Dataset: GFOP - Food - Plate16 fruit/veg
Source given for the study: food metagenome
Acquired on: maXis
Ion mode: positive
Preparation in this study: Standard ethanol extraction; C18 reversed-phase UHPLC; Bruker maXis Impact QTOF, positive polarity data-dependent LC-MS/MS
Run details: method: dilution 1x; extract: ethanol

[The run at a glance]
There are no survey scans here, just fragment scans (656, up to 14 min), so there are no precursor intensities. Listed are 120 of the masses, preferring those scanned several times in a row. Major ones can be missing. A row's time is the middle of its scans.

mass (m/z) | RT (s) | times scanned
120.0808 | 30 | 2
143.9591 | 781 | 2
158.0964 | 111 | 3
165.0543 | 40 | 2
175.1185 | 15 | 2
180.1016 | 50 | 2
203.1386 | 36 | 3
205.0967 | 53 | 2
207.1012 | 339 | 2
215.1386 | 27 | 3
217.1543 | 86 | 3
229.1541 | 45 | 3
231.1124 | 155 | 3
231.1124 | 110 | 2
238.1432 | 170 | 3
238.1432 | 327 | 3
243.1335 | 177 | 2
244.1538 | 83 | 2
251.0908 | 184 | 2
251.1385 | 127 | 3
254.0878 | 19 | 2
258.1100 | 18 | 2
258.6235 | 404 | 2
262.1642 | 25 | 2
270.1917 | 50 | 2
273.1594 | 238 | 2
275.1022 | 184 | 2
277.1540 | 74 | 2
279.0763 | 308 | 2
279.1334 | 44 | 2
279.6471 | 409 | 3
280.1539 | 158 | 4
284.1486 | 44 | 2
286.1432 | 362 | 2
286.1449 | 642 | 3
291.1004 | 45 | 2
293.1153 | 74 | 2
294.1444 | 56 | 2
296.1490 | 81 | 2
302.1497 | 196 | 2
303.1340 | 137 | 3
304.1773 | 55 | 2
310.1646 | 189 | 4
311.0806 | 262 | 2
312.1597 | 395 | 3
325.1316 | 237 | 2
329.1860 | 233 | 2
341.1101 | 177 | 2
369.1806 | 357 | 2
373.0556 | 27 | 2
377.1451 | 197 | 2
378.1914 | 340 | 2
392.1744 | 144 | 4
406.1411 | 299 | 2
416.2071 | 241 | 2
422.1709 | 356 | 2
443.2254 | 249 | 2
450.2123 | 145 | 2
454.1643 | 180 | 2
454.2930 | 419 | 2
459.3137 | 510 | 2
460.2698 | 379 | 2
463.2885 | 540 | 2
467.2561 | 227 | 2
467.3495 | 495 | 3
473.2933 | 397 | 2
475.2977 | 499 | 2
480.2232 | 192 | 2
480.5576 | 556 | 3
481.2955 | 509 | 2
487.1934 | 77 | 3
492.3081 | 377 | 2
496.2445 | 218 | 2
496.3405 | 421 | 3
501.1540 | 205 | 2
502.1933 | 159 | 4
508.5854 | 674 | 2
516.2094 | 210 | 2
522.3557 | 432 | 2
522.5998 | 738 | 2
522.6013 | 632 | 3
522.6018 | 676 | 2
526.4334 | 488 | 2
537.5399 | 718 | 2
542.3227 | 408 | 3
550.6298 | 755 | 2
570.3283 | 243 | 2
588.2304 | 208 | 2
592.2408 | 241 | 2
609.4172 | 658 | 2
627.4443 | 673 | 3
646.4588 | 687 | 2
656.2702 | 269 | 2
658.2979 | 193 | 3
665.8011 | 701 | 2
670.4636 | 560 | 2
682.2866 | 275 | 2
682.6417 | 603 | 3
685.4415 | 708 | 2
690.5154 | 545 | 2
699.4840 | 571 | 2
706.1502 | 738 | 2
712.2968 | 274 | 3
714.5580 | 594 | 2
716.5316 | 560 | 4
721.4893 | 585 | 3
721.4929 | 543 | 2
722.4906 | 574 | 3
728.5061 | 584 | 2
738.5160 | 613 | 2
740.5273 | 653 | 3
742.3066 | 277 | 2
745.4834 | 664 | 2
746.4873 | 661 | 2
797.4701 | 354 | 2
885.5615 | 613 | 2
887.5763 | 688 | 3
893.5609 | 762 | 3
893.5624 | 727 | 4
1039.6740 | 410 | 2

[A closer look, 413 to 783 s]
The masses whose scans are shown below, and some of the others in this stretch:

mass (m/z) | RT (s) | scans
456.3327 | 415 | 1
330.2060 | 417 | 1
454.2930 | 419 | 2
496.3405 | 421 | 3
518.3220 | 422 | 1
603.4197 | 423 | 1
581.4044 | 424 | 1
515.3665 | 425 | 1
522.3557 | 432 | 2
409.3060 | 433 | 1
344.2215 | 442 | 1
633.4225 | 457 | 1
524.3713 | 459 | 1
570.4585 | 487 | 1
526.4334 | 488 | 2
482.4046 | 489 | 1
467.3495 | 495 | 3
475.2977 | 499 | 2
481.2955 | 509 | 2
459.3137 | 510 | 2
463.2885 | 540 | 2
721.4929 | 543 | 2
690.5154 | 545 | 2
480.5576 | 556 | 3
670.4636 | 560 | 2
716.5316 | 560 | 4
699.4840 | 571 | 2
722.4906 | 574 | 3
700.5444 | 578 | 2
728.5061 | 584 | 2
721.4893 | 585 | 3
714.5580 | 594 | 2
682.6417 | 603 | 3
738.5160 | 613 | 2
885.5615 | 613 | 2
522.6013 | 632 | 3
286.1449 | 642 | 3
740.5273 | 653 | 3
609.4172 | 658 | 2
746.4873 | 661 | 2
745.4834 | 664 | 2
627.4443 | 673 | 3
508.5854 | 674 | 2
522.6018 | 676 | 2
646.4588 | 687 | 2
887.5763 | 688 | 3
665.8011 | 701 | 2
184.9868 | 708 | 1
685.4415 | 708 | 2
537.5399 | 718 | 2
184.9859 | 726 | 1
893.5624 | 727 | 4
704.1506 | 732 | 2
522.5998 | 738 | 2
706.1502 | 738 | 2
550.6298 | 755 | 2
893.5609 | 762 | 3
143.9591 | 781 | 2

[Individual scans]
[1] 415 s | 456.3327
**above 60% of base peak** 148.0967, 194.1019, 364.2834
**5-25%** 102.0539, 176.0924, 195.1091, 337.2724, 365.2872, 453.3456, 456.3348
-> Likely formula C25H45NO6 ([M+H]+, ion C25H46NO6+).
Annotated peaks:
102.0539: C4H8NO2+
148.0967: C6H14NO3+
176.0924: C7H14NO4+
194.1019: C7H16NO5+
337.2724: C21H37O3+
364.2834: C22H38NO3+ loss of C3H8O3
456.3348: precursor

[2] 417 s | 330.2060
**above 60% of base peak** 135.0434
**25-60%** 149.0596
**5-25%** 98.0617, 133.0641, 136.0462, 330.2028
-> Composition C20H28NO3+; not identified further. Likely class: Benzodioxoles.
Annotated peaks:
133.0641: C9H9O+
135.0434: C8H7O2+
149.0596: C9H9O2+
330.2028: precursor

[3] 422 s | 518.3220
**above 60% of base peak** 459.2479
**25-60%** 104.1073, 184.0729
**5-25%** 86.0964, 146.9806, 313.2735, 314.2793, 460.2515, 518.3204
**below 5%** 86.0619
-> Level 3: C24H50NO7P | [M+Na]+ | LPC 16:0 or isomer. (lysophosphatidylcholine).
Annotated peaks:
86.0964: C5H12N+
104.1073: C5H14NO+
146.9806: C2H5NaO4P+
313.2735: C19H37O3+
459.2479: C21H41NaO7P+ loss of C3H9N
518.3204: precursor

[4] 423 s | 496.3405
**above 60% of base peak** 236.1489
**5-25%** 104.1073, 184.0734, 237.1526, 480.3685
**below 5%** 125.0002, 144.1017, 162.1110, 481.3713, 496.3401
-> Appears at about the same time as scan 3, and the two masses fit one molecule, C24H50NO7P, as [M+Na]+ there and [M+H]+ here. So this ion is probably C24H51NO7P+.

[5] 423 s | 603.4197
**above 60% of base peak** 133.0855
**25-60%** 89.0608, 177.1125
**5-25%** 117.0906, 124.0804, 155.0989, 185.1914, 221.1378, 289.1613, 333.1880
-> By mass alone: 133.0855 C6H13O3+. Often a marker: 133.0855 (polyethylene glycol unit); isomers are possible. No confident formula. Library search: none.

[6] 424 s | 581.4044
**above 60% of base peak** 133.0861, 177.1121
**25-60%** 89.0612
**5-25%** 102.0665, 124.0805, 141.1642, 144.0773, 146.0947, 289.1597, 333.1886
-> By mass alone: 141.1642 C10H21+, 133.0861 C6H13O3+. Often a marker: 133.0861 (polyethylene glycol unit); isomers are possible. No confident formula. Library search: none.

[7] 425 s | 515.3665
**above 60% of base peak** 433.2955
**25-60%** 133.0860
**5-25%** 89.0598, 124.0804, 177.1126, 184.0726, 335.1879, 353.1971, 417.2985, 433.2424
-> By mass alone: 133.0860 C6H13O3+, 89.0598 C4H9O2+. Often a marker: 133.0860 (polyethylene glycol unit), 89.0598 (polyethylene glycol unit); isomers are possible. No confident formula. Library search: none.

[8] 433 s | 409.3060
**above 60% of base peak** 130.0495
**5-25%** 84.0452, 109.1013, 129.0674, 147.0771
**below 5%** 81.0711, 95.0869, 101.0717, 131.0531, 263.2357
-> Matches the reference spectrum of FA 18:2 amide of glutamine: C23H40N2O4, ion [M+H]+. Belongs to N-acyl amide.
Annotated peaks:
84.0452: C4H6NO+
101.0717: C4H9N2O+
109.1013: C8H13+
130.0495: C5H8NO3+
147.0771: C5H11N2O3+
263.2357: C18H31O+

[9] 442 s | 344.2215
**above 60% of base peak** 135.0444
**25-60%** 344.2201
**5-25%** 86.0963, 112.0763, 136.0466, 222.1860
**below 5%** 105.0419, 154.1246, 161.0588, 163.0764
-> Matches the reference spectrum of Piperolein B. Formula C21H29NO3, ion [M+H]+, structure O=C(CCCCCCC=Cc1ccc2c(c1)OCO2)N1CCCCC1. Compound class: Benzodioxoles.
Annotated peaks:
86.0963: C5H12N+
112.0763: C6H10NO+
135.0444: C8H7O2+
344.2201: precursor

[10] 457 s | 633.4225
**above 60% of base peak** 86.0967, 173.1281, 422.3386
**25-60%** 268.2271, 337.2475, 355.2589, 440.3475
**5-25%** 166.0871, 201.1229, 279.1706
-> By mass alone: 86.0967 C5H12N+. Often a marker: 86.0967 (leucine or isoleucine immonium); isomers are possible. No confident formula. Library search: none.

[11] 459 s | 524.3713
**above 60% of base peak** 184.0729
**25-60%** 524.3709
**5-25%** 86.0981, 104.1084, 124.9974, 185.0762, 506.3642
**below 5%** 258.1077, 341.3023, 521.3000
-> LPC 18:0, C26H54NO7P, [M+H]+; lysophosphatidylcholine by its class-specific fragments.
Annotated peaks:
184.0729: C5H15NO4P+
524.3709: precursor

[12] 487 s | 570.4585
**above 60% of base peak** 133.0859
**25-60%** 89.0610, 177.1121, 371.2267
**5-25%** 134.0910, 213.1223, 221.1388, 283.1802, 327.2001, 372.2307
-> Likely formula C29H60O9 ([M+NH4]+, ion C29H64NO9+). Likely class: Organooxygen compounds.
Annotated peaks:
133.0859: C6H13O3+
177.1121: C8H17O4+
221.1388: C10H21O5+
327.2001: C14H31O8+
371.2267: C16H35O9+
Possible structures for C29H60O9 [M+NH4]+ (probability):
CCCCCCCCCCCC(C)OCCOCCOCCOCCOCCOCCOCCOCCO (26%)
CCCCCCCCCCCCCOCCOCCOCCOCCOCCOCCOCCOCCO (14%)
CCCCCCCCCCC(CC)OCCOCCOCCOCCOCCOCCOCCOCCO (in silico) (4%)
CCCCCCC(CCCCCC)OCCOCCOCCOCCOCCOCCOCCOCCO (in silico) (3%)
none of these (53%)

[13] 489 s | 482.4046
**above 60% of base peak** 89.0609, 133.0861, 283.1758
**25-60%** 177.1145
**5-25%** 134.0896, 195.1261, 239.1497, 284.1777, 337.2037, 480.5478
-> Composition C25H56NO7+; not identified further.
Annotated peaks:
195.1261: C11H17NO2+•
239.1497: C10H23O6+
283.1758: C12H27O7+

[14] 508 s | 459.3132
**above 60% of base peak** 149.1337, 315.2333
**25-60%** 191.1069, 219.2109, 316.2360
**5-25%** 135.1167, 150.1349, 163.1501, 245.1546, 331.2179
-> By mass alone: 135.1167 C10H15+. No confident formula. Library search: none.

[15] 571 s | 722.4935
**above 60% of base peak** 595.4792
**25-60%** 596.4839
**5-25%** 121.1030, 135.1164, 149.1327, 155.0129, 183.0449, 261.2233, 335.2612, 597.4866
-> By mass alone: 149.1327 C11H17+, 135.1164 C10H15+. No confident formula. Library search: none.

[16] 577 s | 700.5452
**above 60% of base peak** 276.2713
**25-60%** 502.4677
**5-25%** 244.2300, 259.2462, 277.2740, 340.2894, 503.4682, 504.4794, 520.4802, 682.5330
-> Losses from the precursor: H2O to 682.5330, C6H12O6 to 520.4802. No confident formula. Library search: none.

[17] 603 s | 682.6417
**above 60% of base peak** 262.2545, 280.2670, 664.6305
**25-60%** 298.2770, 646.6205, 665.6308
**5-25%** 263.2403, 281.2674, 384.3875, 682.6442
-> Losses from the precursor: H2O to 664.6305, 2 H2O to 646.6205. No confident formula. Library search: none.

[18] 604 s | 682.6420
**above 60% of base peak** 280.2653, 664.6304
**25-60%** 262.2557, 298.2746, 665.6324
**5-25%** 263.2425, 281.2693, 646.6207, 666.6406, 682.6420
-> Losses from the precursor: H2O to 664.6304, 2 H2O to 646.6207. No confident formula. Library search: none.

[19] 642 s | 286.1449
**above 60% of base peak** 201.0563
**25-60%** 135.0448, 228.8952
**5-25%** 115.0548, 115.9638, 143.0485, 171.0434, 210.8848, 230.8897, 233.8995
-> Composition C17H20NO3+; not identified further.

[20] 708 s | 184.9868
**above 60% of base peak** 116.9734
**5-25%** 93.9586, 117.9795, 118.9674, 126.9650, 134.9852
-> Likely inorganic or metal-containing ion.

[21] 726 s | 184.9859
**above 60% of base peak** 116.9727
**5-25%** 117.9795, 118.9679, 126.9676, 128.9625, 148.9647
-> Likely inorganic or metal-containing ion.

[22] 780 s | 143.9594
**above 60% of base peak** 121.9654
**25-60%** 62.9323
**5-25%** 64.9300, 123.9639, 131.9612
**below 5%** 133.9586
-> Likely inorganic or metal-containing ion.

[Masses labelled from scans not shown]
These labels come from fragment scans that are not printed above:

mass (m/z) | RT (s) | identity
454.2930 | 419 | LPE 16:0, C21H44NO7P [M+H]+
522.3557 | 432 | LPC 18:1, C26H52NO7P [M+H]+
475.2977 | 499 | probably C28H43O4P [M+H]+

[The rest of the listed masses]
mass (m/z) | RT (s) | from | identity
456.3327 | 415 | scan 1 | probably C25H45NO6 [M+H]+
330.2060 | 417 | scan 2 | C20H28NO3+
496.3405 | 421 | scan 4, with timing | probably [M+H]+ of the molecule that gives 518.3220 (tentatively LPC 16:0 or an isomer)
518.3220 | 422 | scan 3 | tentatively LPC 16:0 or an isomer, C24H50NO7P [M+Na]+
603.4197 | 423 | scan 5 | unlabelled
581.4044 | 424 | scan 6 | unlabelled
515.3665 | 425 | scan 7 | unlabelled
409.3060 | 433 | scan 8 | putatively FA 18:2 amide of glutamine, C23H40N2O4 [M+H]+
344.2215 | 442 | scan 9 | putatively Piperolein B, C21H29NO3 [M+H]+
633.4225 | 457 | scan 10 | unlabelled
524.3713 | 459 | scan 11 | LPC 18:0, C26H54NO7P [M+H]+
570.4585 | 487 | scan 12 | probably C29H60O9 [M+NH4]+
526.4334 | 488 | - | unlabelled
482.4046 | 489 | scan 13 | C25H56NO7+
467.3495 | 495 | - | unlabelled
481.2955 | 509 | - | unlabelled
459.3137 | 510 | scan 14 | unlabelled
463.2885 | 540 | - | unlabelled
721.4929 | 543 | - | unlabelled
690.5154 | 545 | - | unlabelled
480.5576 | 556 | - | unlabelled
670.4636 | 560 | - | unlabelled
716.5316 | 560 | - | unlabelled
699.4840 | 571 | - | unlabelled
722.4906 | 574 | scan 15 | unlabelled
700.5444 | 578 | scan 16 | unlabelled
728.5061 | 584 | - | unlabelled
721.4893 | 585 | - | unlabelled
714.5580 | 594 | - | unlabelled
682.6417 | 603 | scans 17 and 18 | unlabelled
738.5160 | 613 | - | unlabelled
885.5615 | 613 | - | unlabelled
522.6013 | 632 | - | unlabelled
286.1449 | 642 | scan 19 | probably C17H20NO3+
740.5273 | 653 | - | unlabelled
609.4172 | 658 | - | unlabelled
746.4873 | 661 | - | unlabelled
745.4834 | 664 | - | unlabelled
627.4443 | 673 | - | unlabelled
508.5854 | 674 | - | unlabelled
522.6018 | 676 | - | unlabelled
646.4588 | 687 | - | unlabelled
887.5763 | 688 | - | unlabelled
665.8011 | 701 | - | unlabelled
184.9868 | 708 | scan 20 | probably an inorganic or metal-containing ion
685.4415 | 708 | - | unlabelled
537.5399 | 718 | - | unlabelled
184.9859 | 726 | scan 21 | probably an inorganic or metal-containing ion
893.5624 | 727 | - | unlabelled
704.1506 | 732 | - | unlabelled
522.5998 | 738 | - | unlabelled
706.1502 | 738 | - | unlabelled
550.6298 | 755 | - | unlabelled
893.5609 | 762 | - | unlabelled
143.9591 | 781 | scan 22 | probably an inorganic or metal-containing ion

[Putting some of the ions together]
- At 422 s, 2 masses probably come from one molecule, tentatively LPC 16:0 or an isomer (C24H50NO7P): 518.3220 [M+Na]+ and 496.3405 [M+H]+.